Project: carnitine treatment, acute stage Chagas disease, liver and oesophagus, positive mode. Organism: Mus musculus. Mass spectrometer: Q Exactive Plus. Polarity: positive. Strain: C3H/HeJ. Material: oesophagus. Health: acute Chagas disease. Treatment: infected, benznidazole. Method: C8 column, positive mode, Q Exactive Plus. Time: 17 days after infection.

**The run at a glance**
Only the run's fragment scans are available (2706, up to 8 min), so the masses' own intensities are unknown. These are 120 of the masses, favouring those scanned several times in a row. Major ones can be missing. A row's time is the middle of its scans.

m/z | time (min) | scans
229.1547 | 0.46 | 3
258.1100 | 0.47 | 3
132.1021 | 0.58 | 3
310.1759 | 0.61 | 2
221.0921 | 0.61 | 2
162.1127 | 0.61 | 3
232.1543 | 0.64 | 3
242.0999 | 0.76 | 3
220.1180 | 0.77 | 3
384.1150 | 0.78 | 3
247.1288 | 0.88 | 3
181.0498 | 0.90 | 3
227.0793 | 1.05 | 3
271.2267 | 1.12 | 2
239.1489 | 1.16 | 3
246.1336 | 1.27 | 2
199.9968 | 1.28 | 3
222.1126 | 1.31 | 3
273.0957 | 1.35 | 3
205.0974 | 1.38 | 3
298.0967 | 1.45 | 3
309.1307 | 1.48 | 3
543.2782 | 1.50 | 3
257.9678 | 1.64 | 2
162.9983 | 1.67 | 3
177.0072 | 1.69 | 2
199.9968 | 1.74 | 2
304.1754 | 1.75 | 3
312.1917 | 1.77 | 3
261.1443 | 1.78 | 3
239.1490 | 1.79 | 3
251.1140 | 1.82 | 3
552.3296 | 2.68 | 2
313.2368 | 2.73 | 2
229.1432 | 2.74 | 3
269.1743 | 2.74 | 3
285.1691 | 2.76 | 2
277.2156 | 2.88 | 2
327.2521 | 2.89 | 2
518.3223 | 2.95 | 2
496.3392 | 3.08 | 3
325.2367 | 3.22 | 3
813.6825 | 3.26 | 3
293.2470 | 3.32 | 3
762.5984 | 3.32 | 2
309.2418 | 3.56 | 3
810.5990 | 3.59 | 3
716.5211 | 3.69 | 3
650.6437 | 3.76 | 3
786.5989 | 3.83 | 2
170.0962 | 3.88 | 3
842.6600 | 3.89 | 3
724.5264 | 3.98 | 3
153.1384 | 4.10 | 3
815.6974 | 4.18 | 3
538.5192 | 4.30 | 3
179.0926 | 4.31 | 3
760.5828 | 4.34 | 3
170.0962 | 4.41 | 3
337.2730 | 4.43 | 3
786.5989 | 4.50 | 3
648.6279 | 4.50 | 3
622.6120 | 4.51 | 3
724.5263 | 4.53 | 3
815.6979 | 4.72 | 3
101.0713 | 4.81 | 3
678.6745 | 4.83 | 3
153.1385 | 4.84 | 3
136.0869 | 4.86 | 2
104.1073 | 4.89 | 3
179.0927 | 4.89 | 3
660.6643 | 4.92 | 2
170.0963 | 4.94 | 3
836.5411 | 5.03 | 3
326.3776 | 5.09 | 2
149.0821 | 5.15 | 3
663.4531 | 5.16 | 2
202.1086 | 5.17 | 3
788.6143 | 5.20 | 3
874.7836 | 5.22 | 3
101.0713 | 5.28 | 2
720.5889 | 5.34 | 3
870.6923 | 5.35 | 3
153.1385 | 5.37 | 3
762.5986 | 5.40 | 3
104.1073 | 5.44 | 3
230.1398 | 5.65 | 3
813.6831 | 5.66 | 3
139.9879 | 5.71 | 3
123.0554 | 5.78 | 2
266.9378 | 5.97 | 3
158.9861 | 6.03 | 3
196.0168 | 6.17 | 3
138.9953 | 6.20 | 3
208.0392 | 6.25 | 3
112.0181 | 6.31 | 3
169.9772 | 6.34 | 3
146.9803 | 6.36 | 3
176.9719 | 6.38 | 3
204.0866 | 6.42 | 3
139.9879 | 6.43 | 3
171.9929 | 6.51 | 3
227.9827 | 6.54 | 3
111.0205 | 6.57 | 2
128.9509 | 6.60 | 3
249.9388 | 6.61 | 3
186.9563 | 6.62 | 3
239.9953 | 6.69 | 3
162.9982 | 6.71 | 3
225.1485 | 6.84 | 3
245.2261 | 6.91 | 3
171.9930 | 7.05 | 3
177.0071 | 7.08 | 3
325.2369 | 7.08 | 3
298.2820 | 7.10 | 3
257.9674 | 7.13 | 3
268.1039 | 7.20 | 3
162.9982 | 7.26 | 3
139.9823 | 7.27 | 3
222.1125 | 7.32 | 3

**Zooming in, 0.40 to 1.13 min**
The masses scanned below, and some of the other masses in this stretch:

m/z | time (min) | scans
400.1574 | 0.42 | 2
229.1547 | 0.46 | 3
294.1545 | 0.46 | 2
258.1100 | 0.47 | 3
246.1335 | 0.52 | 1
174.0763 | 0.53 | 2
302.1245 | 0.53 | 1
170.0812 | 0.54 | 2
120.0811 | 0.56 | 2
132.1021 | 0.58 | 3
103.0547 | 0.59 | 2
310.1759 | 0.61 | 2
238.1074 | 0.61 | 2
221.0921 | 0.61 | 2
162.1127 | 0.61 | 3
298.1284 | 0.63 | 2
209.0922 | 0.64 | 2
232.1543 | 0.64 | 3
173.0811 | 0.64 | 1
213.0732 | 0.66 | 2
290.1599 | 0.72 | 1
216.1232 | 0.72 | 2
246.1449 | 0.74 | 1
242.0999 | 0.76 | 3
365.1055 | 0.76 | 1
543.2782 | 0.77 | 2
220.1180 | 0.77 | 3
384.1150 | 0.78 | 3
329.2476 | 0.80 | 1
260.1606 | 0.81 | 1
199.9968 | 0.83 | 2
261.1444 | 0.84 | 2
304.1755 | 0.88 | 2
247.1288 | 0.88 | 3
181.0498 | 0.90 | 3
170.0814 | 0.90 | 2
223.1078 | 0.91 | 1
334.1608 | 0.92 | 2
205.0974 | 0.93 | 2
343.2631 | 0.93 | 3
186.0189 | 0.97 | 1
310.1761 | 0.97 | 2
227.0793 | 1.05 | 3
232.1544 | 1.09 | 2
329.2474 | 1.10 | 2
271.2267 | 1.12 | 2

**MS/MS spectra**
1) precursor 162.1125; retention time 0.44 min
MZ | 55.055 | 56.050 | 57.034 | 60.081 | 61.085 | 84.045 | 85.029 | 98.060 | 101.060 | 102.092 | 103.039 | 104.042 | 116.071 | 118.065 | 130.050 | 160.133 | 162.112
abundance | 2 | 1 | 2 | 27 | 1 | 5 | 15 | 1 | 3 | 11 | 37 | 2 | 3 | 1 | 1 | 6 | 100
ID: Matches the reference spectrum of Carnitine. Formula C7H15NO3, ion [M+H]+, structure C(C(O)CC(=O)[O-])[N+](C)(C)C. Class: Organonitrogen compounds.
Fragment ions: 162.112 C7H16NO3+ precursor; 103.039 C4H7O3+ (loss of C3H9N); 102.092 C5H12NO+ (loss of C2H4O2); 85.029 C4H5O2+ acylcarnitine marker; 60.081 C3H10N+ protonated trimethylamine; 57.034 C3H5O+ (loss of C4H11NO2)

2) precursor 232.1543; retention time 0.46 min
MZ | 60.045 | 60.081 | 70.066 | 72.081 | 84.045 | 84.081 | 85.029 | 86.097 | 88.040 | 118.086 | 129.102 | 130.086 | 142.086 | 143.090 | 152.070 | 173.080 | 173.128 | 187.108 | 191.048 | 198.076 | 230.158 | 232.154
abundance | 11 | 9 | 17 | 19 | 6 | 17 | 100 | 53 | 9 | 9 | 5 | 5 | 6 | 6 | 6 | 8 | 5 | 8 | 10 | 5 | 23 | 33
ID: [M+H]+ of CAR 4:0, C11H21NO4 (rule-based lipid annotation).
Fragment ions: 232.154 C11H22NO4+ precursor; 173.080 C8H13O4+ (loss of C3H9N); 152.070 C8H10NO2+; 142.086 C7H12NO2+ (loss of C4H10O2); 130.086 C6H12NO2+ (loss of C5H10O2); 118.086 C5H12NO2+ (loss of C6H10O2); 88.040 C3H6NO2+ (loss of C8H16O2); 86.097 C5H12N+ (loss of C6H10O4); 85.029 C4H5O2+ (loss of C7H17NO2); 84.081 C5H10N+ (loss of C6H12O4); 84.045 C4H6NO+ (loss of C7H16O3); 72.081 C4H10N+ (loss of C7H12O4); 70.066 C4H8N+ (loss of C7H14O4); 60.081 C3H10N+ (loss of C8H12O4); 60.045 C2H6NO+ (loss of C9H16O3)

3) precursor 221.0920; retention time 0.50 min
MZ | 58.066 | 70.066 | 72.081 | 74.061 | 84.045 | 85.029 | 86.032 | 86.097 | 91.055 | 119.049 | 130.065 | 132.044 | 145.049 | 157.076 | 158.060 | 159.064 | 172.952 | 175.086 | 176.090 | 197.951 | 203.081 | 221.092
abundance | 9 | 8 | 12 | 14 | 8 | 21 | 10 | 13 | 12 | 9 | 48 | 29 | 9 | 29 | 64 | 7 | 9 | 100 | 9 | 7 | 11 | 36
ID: Likely formula C11H12N2O3 ([M+H]+, ion C11H13N2O3+). (p = 0.91).
Fragment ions: 221.092 C11H13N2O3+ precursor; 203.081 C11H11N2O2+ (loss of H2O); 175.086 C10H11N2O+ (loss of CH2O2); 158.060 C10H8NO+ (loss of CH5NO2); 157.076 C10H9N2+ (loss of CH2O2 + H2O); 132.044 C8H6NO+ (loss of C3H7NO2); 130.065 C9H8N+ (loss of C2H5NO3); 119.049 C8H7O+ (loss of C3H6N2O2); 91.055 C7H7+ (loss of C4H6N2O3); 85.029 C4H5O2+ (loss of C7H8N2O); 84.045 C4H6NO+ (loss of C7H7NO2); 74.061 C3H8NO+ (loss of C8H5NO2); 70.066 C4H8N+ (loss of C7H5NO3); 58.066 C3H8N+ (loss of C8H5NO3)
Ranked candidates for C11H12N2O3 [M+H]+: 0.52 Oxindolylalanine, NC(CC1C(=O)Nc2ccccc21)C(=O)O; 0.04 2-(3-amino-2-oxo-3,4-dihydro-1H-quinolin-4-yl)acetic acid, NC1C(=O)Nc2ccccc2C1CC(=O)O; 0.44 something else

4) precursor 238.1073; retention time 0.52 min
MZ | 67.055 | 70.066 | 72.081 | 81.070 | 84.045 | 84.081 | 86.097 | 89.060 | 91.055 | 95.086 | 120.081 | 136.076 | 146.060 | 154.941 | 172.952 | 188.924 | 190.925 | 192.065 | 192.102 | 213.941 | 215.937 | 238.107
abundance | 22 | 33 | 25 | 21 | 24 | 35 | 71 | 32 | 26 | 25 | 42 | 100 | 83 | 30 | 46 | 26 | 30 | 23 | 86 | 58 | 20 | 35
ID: Likely formula C12H15NO4 ([M+H]+, ion C12H16NO4+). (p = 0.93). Likely class: Carboxylic acids and derivatives.
Fragment ions: 238.107 C12H16NO4+ precursor; 192.102 C11H14NO2+ (loss of CH2O2); 192.065 C10H10NO3+ (loss of C2H6O); 146.060 C9H8NO+ (loss of C3H8O3); 136.076 C8H10NO+ (loss of C4H6O3); 120.081 C8H10N+ (loss of C4H6O4); 95.086 C7H11+ (loss of C5H5NO4); 91.055 C7H7+ (loss of C5H9NO4); 89.060 C4H9O2+ (loss of C8H7NO2); 86.097 C5H12N+ (loss of C7H4O4); 84.081 C5H10N+ (loss of C7H6O4); 84.045 C4H6NO+ (loss of C8H10O3); 81.070 C6H9+ (loss of C6H7NO4); 72.081 C4H10N+ (loss of C8H6O4); 70.066 C4H8N+ (loss of C8H8O4); 67.055 C5H7+ (loss of C7H9NO4)
Ranked candidates for C12H15NO4 [M+H]+: 0.18 3-(4-hydroxyphenyl)-2-(propanoylamino)propanoic acid, CCC(=O)NC(Cc1ccc(O)cc1)C(=O)O; 0.82 something else

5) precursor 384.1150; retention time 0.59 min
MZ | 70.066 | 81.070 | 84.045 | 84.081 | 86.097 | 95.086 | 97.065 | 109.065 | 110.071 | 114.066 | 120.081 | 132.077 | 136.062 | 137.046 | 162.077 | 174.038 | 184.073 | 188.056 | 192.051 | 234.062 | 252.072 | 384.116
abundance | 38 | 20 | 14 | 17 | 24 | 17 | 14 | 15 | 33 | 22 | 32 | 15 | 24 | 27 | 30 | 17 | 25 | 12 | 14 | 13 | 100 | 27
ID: Best structure, with high confidence: S-N6-succinyladenosine, O=C(O)CC(Nc1ncnc2c1ncn2C1OC(CO)C(O)C1O)C(=O)O (C14H17N5O8, [M+H]+). (p = 0.91).
Fragment ions: 384.116 C14H18N5O8+ precursor; 174.038 C4H6N4O4+•; 162.077 C7H8N5+; 136.062 C5H6N5+ protonated adenine; 132.077 C4H10N3O2+; 120.081 C8H10N+; 114.066 C4H8N3O+; 110.071 C5H8N3+; 109.065 C7H9O+; 97.065 C6H9O+; 95.086 C7H11+; 86.097 C5H12N+; 84.081 C5H10N+; 84.045 C4H6NO+; 81.070 C6H9+; 70.066 C4H8N+
Ranked candidates for C14H17N5O8 [M+H]+: 0.91 S-N6-succinyladenosine, O=C(O)CC(Nc1ncnc2c1ncn2C1OC(CO)C(O)C1O)C(=O)O; 0.09 something else

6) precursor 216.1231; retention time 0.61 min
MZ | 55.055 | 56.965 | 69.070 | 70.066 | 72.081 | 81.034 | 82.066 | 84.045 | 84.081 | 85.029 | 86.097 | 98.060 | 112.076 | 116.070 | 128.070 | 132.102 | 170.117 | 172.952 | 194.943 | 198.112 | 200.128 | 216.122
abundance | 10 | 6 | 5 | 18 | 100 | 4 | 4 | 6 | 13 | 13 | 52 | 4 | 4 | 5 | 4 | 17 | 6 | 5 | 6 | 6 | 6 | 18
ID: Likely formula C10H17NO4 ([M+H]+, ion C10H18NO4+). (p = 0.95).
Fragment ions: 216.122 C10H18NO4+ precursor; 198.112 C10H16NO3+ (loss of H2O); 170.117 C9H16NO2+ (loss of CH2O2); 132.102 C6H14NO2+ (loss of C4H4O2); 116.070 C5H10NO2+ (loss of C5H8O2); 86.097 C5H12N+ (loss of C5H6O4); 85.029 C4H5O2+ (loss of C6H13NO2); 84.081 C5H10N+ (loss of C5H8O4); 84.045 C4H6NO+ (loss of C6H12O3); 81.034 C5H5O+ (loss of C5H13NO3); 72.081 C4H10N+ (loss of C6H8O4); 70.066 C4H8N+ (loss of C6H10O4); 69.070 C5H9+ (loss of C5H9NO4); 55.055 C4H7+ (loss of C6H11NO4)
Ranked candidates for C10H17NO4 [M+H]+: 0.11 4-methyl-2-(4-oxobutanoylamino)pentanoic acid, CC(C)CC(NC(=O)CCC=O)C(=O)O; 0.89 something else

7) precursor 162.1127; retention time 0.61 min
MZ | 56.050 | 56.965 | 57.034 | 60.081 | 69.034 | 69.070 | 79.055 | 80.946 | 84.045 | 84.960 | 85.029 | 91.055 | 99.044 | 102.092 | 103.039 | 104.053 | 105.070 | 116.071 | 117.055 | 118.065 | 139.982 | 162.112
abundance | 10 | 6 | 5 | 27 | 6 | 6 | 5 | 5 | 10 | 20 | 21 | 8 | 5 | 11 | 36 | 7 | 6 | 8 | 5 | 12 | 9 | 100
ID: The ion is C7H16NO3+. (p = 0.94).
Fragment ions: 162.112 C7H16NO3+ precursor; 117.055 C5H9O3+ (loss of C2H7N); 116.071 C5H10NO2+ (loss of C2H6O); 103.039 C4H7O3+ (loss of C3H9N); 102.092 C5H12NO+ (loss of C2H4O2); 99.044 C5H7O2+; 91.055 C7H7+; 85.029 C4H5O2+; 84.045 C4H6NO+; 79.055 C6H7+; 69.070 C5H9+ (loss of C2H7NO3); 69.034 C4H5O+; 60.081 C3H10N+ (loss of C4H6O3); 57.034 C3H5O+ (loss of C4H11NO2); 56.050 C3H6N+ (loss of C4H10O3)

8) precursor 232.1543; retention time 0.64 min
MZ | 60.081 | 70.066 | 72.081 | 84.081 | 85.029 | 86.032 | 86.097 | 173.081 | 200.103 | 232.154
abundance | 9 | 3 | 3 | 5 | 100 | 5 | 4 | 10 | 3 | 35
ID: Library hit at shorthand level: CAR 4:0 | C11H21NO4 | [M+H]+. (acylcarnitine).
Fragment ions: 232.154 C11H22NO4+ precursor; 173.081 C8H13O4+ (loss of C3H9N); 85.029 C4H5O2+ (loss of C7H17NO2); 60.081 C3H10N+ (loss of C8H12O4)

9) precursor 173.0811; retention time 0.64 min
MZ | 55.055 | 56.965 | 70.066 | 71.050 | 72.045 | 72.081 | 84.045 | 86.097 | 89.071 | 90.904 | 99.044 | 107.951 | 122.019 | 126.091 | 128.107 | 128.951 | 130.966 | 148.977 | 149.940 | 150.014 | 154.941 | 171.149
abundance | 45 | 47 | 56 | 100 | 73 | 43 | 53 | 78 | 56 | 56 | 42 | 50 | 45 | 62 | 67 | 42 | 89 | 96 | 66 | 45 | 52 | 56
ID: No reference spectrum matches. No confident formula. Fragments with one fitting formula: 99.044 C5H7O2+, 71.050 C4H7O+, 70.066 C4H8N+, 55.055 C4H7+. Often a marker: 70.066 (proline immonium); isomers are possible.

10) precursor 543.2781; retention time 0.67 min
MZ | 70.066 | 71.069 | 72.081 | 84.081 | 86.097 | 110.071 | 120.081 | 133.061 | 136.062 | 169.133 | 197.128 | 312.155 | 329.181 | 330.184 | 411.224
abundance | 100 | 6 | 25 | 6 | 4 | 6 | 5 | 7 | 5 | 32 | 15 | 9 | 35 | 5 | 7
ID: Likely formula C23H38N6O9 ([M+H]+, ion C23H39N6O9+). (p = 0.97). Likely class: Polypeptides.
Fragment ions: 411.224 C19H31N4O6+ (loss of C4H8N2O3); 329.181 C13H29O9+; 312.155 C14H22N3O5+; 169.133 C9H17N2O+; 133.061 C4H9N2O3+; 120.081 C8H10N+; 110.071 C5H8N3+; 86.097 C5H12N+; 84.081 C5H10N+; 72.081 C4H10N+; 70.066 C4H8N+
Ranked candidates for C23H38N6O9 [M+H]+: 0.20 CC(C)C(N)C(=O)NC(CC(=O)O)C(=O)N1CCCC1C(=O)NC(C(=O)NC(CC(N)=O)C(=O)O)C(C)C (in silico); 0.80 something else

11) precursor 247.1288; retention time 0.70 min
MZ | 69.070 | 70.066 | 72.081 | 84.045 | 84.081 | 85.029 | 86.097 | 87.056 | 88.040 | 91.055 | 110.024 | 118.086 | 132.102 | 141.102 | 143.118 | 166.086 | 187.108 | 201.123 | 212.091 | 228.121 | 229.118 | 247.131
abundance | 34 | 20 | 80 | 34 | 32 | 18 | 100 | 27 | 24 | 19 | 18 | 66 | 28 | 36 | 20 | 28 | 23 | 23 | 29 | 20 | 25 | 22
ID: Likely formula C10H18N2O5 ([M+H]+, ion C10H19N2O5+). (p = 0.94). Likely class: Carboxylic acids and derivatives.
Fragment ions: 247.131 C10H19N2O5+ precursor; 229.118 C10H17N2O4+ (loss of H2O); 201.123 C9H17N2O3+ (loss of CH2O2); 187.108 C8H15N2O3+ (loss of C2H4O2); 166.086 C9H12NO2+; 143.118 C7H15N2O+ (loss of C3H4O4); 141.102 C7H13N2O+ (loss of C3H6O4); 132.102 C6H14NO2+ (loss of C4H5NO3); 118.086 C5H12NO2+ (loss of C5H7NO3); 110.024 C5H4NO2+; 91.055 C7H7+; 88.040 C3H6NO2+ (loss of C7H13NO3); 87.056 C3H7N2O+ (loss of C7H12O4); 86.097 C5H12N+ (loss of C5H7NO5); 85.029 C4H5O2+ (loss of C6H14N2O3); 84.081 C5H10N+ (loss of C5H9NO5); 84.045 C4H6NO+ (loss of C6H13NO4); 72.081 C4H10N+ (loss of C6H9NO5); 70.066 C4H8N+ (loss of C6H11NO5); 69.070 C5H9+ (loss of C5H10N2O5)
Ranked candidates for C10H18N2O5 [M+H]+: 0.25 gamma-glutamylvaline, CC(C)C(NC(=O)CCC(N)C(=O)O)C(=O)O; 0.07 H-glu-val-oh, CC(C)C(NC(=O)C(N)CCC(=O)O)C(=O)O; 0.05 Asp-Ile, CCC(C)C(NC(=O)C(N)CC(=O)O)C(=O)O; 0.04 2-amino-5-[[(1S)-1-carboxybutyl]amino]-5-oxopentanoic acid, CCCC(NC(=O)CCC(N)C(=O)O)C(=O)O; 0.59 something else

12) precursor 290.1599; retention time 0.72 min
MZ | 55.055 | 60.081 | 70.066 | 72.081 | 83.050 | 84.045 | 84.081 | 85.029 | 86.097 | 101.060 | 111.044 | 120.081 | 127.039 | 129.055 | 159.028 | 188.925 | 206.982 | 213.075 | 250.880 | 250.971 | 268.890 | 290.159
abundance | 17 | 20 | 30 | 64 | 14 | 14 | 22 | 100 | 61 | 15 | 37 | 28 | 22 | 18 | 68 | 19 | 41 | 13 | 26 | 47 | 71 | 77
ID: [M+H]+ of CAR 6:1;O2, C13H23NO6 (rule-based lipid annotation).
Fragment ions: 290.159 C13H24NO6+ precursor; 129.055 C6H9O3+ (loss of C7H15NO3); 127.039 C6H7O3+ (loss of C7H17NO3); 120.081 C8H10N+; 111.044 C6H7O2+ (loss of C7H17NO4); 101.060 C5H9O2+ (loss of C8H15NO4); 86.097 C5H12N+; 85.029 C4H5O2+; 84.081 C5H10N+; 84.045 C4H6NO+; 83.050 C5H7O+; 72.081 C4H10N+; 70.066 C4H8N+; 60.081 C3H10N+; 55.055 C4H7+

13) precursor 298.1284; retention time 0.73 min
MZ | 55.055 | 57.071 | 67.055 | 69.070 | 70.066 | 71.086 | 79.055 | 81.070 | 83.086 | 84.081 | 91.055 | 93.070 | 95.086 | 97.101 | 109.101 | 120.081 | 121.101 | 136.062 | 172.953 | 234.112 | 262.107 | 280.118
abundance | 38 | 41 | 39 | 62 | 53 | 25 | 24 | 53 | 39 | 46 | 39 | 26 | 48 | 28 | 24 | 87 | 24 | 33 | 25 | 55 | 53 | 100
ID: Tentative composition C14H20NO6+. (p = 0.87).
Fragment ions: 280.118 C14H18NO5+ (loss of H2O); 262.107 C14H16NO4+ (loss of 2 H2O); 234.112 C13H16NO3+ (loss of CH2O2 + H2O); 121.101 C9H13+ (loss of C5H7NO6); 120.081 C8H10N+ (loss of C6H10O6); 109.101 C8H13+ (loss of C6H7NO6); 97.101 C7H13+; 95.086 C7H11+; 93.070 C7H9+; 91.055 C7H7+; 84.081 C5H10N+; 83.086 C6H11+; 81.070 C6H9+; 79.055 C6H7+; 71.086 C5H11+; 70.066 C4H8N+; 69.070 C5H9+; 67.055 C5H7+; 57.071 C4H9+; 55.055 C4H7+

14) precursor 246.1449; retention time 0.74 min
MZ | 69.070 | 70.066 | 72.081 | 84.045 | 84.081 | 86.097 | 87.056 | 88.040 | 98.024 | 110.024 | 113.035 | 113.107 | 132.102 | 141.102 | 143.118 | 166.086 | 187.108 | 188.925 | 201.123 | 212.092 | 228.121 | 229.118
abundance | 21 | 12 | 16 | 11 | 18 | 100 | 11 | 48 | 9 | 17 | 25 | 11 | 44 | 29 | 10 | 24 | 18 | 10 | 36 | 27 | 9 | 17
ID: Likely formula C10H19N3O4 ([M+H]+, ion C10H20N3O4+). (p = 0.96). Likely class: Carboxylic acids and derivatives.
Fragment ions: 229.118 C10H17N2O4+ (loss of NH3); 201.123 C9H17N2O3+ (loss of CH3NO); 187.108 C8H15N2O3+ (loss of C2H5NO); 166.086 C9H12NO2+; 143.118 C7H15N2O+ (loss of C3H5NO3); 141.102 C7H13N2O+ (loss of C3H7NO3); 132.102 C6H14NO2+ (loss of C4H6N2O2); 113.107 C6H13N2+ (loss of C4H7NO4); 113.035 C4H5N2O2+ (loss of C6H15NO2); 110.024 C5H4NO2+; 98.024 C4H4NO2+ (loss of C6H16N2O2); 88.040 C3H6NO2+ (loss of C7H14N2O2); 87.056 C3H7N2O+ (loss of C7H13NO3); 86.097 C5H12N+ (loss of C5H8N2O4); 84.081 C5H10N+ (loss of C5H10N2O4); 84.045 C4H6NO+ (loss of C6H14N2O3); 72.081 C4H10N+ (loss of C6H10N2O4); 70.066 C4H8N+ (loss of C6H12N2O4); 69.070 C5H9+ (loss of C5H11N3O4)
Ranked candidates for C10H19N3O4 [M+H]+: 0.12 Asn-Leu, CC(C)CC(NC(=O)C(N)CC(N)=O)C(=O)O; 0.04 Asparaginyl-Isoleucine, CCC(C)C(NC(=O)C(N)CC(N)=O)C(=O)O; 0.84 something else

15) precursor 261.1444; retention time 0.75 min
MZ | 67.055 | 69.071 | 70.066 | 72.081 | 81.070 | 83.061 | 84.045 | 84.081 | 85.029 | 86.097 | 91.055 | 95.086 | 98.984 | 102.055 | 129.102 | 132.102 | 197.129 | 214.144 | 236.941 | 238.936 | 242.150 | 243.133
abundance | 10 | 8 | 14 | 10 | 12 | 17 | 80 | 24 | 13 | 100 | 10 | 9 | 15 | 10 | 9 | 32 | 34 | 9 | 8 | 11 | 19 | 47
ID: Likely formula C11H20N2O5 ([M+H]+, ion C11H21N2O5+). (p = 0.94). Likely class: Carboxylic acids and derivatives.
Fragment ions: 197.129 C10H17N2O2+ (loss of CH2O2 + H2O); 132.102 C6H14NO2+ (loss of C5H7NO3); 129.102 C6H13N2O+ (loss of C5H8O4); 102.055 C4H8NO2+ (loss of C7H13NO3); 95.086 C7H11+ (loss of C4H10N2O5); 91.055 C7H7+; 86.097 C5H12N+ (loss of C6H9NO5); 85.029 C4H5O2+ (loss of C7H16N2O3); 84.081 C5H10N+ (loss of C6H11NO5); 84.045 C4H6NO+ (loss of C7H15NO4); 83.061 C4H7N2+ (loss of C7H14O5); 81.070 C6H9+ (loss of C5H12N2O5); 72.081 C4H10N+ (loss of C7H11NO5); 70.066 C4H8N+ (loss of C7H13NO5); 69.071 C5H9+ (loss of C6H12N2O5); 67.055 C5H7+ (loss of C6H14N2O5)
Ranked candidates for C11H20N2O5 [M+H]+: 0.18 Glu-Leu, CC(C)CC(NC(=O)C(N)CCC(=O)O)C(=O)O; 0.10 glutamylisoleucine, CCC(C)C(NC(=O)C(N)CCC(=O)O)C(=O)O; 0.72 something else

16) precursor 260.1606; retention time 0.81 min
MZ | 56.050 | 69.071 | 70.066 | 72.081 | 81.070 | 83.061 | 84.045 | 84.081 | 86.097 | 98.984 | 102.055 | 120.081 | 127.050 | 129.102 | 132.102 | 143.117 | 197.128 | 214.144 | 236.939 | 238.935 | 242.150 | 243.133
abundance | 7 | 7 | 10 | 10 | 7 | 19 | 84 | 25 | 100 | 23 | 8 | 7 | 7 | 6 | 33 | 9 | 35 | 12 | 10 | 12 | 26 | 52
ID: Likely formula C11H21N3O4 ([M+H]+, ion C11H22N3O4+). (p = 0.99). Likely class: Carboxylic acids and derivatives.
Fragment ions: 242.150 C11H20N3O3+ (loss of H2O); 197.128 C10H17N2O2+ (loss of CH5NO2); 143.117 C7H15N2O+ (loss of C4H7NO3); 132.102 C6H14NO2+ (loss of C5H8N2O2); 129.102 C6H13N2O+ (loss of C5H9NO3); 127.050 C5H7N2O2+ (loss of C6H15NO2); 120.081 C8H10N+; 102.055 C4H8NO2+ (loss of C7H14N2O2); 86.097 C5H12N+ (loss of C6H10N2O4); 84.081 C5H10N+ (loss of C6H12N2O4); 84.045 C4H6NO+ (loss of C7H16N2O3); 83.061 C4H7N2+ (loss of C7H15NO4); 81.070 C6H9+ (loss of C5H13N3O4); 72.081 C4H10N+ (loss of C7H12N2O4); 70.066 C4H8N+ (loss of C7H14N2O4); 69.071 C5H9+ (loss of C6H13N3O4); 56.050 C3H6N+

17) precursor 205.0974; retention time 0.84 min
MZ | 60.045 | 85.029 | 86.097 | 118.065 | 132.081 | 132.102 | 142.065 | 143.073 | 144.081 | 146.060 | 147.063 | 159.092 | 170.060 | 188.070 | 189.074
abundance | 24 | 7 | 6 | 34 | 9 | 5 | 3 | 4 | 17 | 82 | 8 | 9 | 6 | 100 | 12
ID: Neutral formula C11H12N2O2 ([M+H]+); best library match Tryptophan, SMILES c1cccc2[nH]cc(CC(N)C(=O)O)c12. (Organoheterocyclic compounds / Indoles and derivatives).
Fragment ions: 188.070 C11H10NO2+ (loss of NH3); 170.060 C11H8NO+ (loss of H2O + NH3); 159.092 C10H11N2+ tryptophan immonium; 146.060 C9H8NO+ (loss of C2H5NO); 144.081 C10H10N+ (loss of CH3NO2); 142.065 C10H8N+ (loss of CH5NO2); 132.081 C9H10N+ (piece *Cc1c[nH]c2ccccc12); 118.065 C8H8N+ (piece *c1c[nH]c2ccccc12)

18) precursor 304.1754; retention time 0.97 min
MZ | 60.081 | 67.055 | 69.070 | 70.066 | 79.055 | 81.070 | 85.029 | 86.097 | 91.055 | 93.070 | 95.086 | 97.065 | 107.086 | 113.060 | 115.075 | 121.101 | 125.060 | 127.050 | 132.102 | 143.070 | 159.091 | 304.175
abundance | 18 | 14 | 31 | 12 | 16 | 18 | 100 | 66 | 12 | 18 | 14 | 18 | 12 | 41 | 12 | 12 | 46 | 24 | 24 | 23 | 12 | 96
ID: Level 3: CAR 7:1;O2 | C14H25NO6 | [M+H]+.
Fragment ions: 304.175 C14H26NO6+ precursor; 143.070 C7H11O3+ (loss of C7H15NO3); 132.102 C6H14NO2+ (loss of C8H12O4); 125.060 C7H9O2+ (loss of C7H17NO4); 121.101 C9H13+ (loss of C5H13NO6); 115.075 C6H11O2+ (loss of C8H15NO4); 113.060 C6H9O2+ (loss of C8H17NO4); 107.086 C8H11+ (loss of C6H15NO6); 97.065 C6H9O+; 95.086 C7H11+; 93.070 C7H9+; 91.055 C7H7+; 86.097 C5H12N+; 85.029 C4H5O2+; 81.070 C6H9+; 79.055 C6H7+; 70.066 C4H8N+; 69.070 C5H9+; 67.055 C5H7+; 60.081 C3H10N+

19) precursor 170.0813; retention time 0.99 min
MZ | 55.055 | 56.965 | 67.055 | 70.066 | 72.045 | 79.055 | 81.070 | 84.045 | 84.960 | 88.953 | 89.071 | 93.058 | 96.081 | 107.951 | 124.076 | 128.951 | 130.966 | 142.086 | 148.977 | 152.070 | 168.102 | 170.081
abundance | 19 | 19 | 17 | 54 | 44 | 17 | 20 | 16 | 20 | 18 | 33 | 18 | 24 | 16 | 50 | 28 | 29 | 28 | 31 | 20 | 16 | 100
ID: The ion is C8H12NO3+. (p = 0.94).
Fragment ions: 170.081 C8H12NO3+ precursor; 152.070 C8H10NO2+ (loss of H2O); 142.086 C7H12NO2+ (loss of CO); 124.076 C7H10NO+ (loss of CH2O2); 96.081 C6H10N+ (loss of C2H2O3); 93.058 C6H7N+•; 84.045 C4H6NO+ (loss of C4H6O2); 81.070 C6H9+ (loss of C2H3NO3); 79.055 C6H7+ (loss of C2H5NO3); 72.045 C3H6NO+ (loss of C5H6O2); 70.066 C4H8N+ (loss of C4H4O3); 67.055 C5H7+ (loss of C3H5NO3); 55.055 C4H7+ (loss of C4H5NO3)

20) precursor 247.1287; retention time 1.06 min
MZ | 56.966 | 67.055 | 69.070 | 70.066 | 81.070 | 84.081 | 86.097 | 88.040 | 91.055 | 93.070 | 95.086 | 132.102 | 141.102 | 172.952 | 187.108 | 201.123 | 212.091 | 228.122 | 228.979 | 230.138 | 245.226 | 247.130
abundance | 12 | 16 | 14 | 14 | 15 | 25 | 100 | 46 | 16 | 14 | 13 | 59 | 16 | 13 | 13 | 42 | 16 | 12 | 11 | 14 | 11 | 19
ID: Likely formula C10H18N2O5 ([M+H]+, ion C10H19N2O5+). (p = 0.94). Likely class: Carboxylic acids and derivatives.
Fragment ions: 247.130 C10H19N2O5+ precursor; 212.091 C10H14NO4+ (loss of H2O + NH3); 201.123 C9H17N2O3+ (loss of CH2O2); 187.108 C8H15N2O3+ (loss of C2H4O2); 141.102 C7H13N2O+ (loss of C3H6O4); 132.102 C6H14NO2+ (loss of C4H5NO3); 95.086 C7H11+ (loss of C3H8N2O5); 93.070 C7H9+ (loss of C3H10N2O5); 91.055 C7H7+; 88.040 C3H6NO2+ (loss of C7H13NO3); 86.097 C5H12N+ (loss of C5H7NO5); 84.081 C5H10N+ (loss of C5H9NO5); 81.070 C6H9+ (loss of C4H10N2O5); 70.066 C4H8N+ (loss of C6H11NO5); 69.070 C5H9+ (loss of C5H10N2O5); 67.055 C5H7+ (loss of C5H12N2O5)
Ranked candidates for C10H18N2O5 [M+H]+: 0.24 Asp-Ile, CCC(C)C(NC(=O)C(N)CC(=O)O)C(=O)O; 0.12 aspartylleucine, CC(C)CC(NC(=O)C(N)CC(=O)O)C(=O)O; 0.64 something else

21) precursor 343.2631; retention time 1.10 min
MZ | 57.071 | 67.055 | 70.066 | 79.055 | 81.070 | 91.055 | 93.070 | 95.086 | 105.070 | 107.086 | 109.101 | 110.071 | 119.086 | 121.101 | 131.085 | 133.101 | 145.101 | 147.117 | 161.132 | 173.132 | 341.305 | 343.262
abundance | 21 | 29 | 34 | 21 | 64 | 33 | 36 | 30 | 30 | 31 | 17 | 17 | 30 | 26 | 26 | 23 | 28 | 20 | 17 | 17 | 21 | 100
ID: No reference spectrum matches. No confident formula. Fragments with one fitting formula: 173.132 C13H17+, 161.132 C12H17+, 147.117 C11H15+, 145.101 C11H13+, 133.101 C10H13+, 131.085 C10H11+, 121.101 C9H13+, 119.086 C9H11+, 110.071 C5H8N3+, 109.101 C8H13+, 107.086 C8H11+, 105.070 C8H9+, 95.086 C7H11+, 93.070 C7H9+, 91.055 C7H7+, 81.070 C6H9+, 79.055 C6H7+, 70.066 C4H8N+, 67.055 C5H7+, 57.071 C4H9+. Often a marker: 110.071 (histidine immonium), 91.055 (benzyl or tropylium), 70.066 (proline immonium); isomers are possible.

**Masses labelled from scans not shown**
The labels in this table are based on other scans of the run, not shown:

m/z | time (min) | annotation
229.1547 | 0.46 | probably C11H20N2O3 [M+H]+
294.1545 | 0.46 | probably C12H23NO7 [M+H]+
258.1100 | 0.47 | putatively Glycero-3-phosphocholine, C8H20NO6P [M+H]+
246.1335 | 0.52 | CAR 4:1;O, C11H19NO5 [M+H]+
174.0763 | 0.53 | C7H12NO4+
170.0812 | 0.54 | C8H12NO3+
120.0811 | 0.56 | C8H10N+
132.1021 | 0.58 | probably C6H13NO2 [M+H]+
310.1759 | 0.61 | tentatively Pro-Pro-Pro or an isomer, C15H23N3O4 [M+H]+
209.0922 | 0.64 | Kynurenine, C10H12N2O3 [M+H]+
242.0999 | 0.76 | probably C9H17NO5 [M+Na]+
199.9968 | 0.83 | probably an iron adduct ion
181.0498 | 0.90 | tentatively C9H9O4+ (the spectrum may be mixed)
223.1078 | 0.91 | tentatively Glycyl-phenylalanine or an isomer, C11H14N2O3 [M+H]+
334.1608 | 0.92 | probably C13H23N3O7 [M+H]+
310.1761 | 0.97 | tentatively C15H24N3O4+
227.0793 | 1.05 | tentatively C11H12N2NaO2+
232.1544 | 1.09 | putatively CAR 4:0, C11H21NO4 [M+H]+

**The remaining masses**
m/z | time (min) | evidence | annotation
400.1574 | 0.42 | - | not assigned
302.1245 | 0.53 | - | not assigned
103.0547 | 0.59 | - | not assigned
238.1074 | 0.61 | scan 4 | probably C12H15NO4 [M+H]+
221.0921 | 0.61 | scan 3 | probably C11H12N2O3 [M+H]+
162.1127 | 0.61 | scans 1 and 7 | putatively Carnitine, C7H15NO3 [M+H]+
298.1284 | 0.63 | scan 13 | tentatively C14H20NO6+
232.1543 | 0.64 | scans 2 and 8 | CAR 4:0, C11H21NO4 [M+H]+
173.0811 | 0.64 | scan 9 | not assigned
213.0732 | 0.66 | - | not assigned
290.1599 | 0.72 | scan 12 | CAR 6:1;O2, C13H23NO6 [M+H]+
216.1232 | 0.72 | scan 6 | probably C10H17NO4 [M+H]+
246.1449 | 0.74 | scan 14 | probably C10H19N3O4 [M+H]+
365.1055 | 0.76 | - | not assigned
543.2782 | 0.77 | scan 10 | probably C23H38N6O9 [M+H]+
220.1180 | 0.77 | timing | probably [M+H]+ of the molecule that gives 242.0999 (C9H17NO5)
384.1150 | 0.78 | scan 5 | S-N6-succinyladenosine, C14H17N5O8 [M+H]+
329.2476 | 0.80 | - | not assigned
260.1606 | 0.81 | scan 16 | probably C11H21N3O4 [M+H]+
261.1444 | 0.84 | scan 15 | probably C11H20N2O5 [M+H]+
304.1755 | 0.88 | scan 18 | CAR 7:1;O2, C14H25NO6 [M+H]+
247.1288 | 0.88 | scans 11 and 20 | probably C10H18N2O5 [M+H]+
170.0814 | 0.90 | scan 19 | C8H12NO3+
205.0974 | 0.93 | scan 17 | putatively Tryptophan, C11H12N2O2 [M+H]+
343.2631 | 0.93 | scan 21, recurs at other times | not assigned (perhaps background, or a peak's tail)
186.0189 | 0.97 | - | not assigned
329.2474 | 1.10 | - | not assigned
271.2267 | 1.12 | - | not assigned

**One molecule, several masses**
- At 0.76 min, 2 masses probably come from one molecule, C9H17NO5: 242.0999 [M+Na]+ and 220.1180 [M+H]+.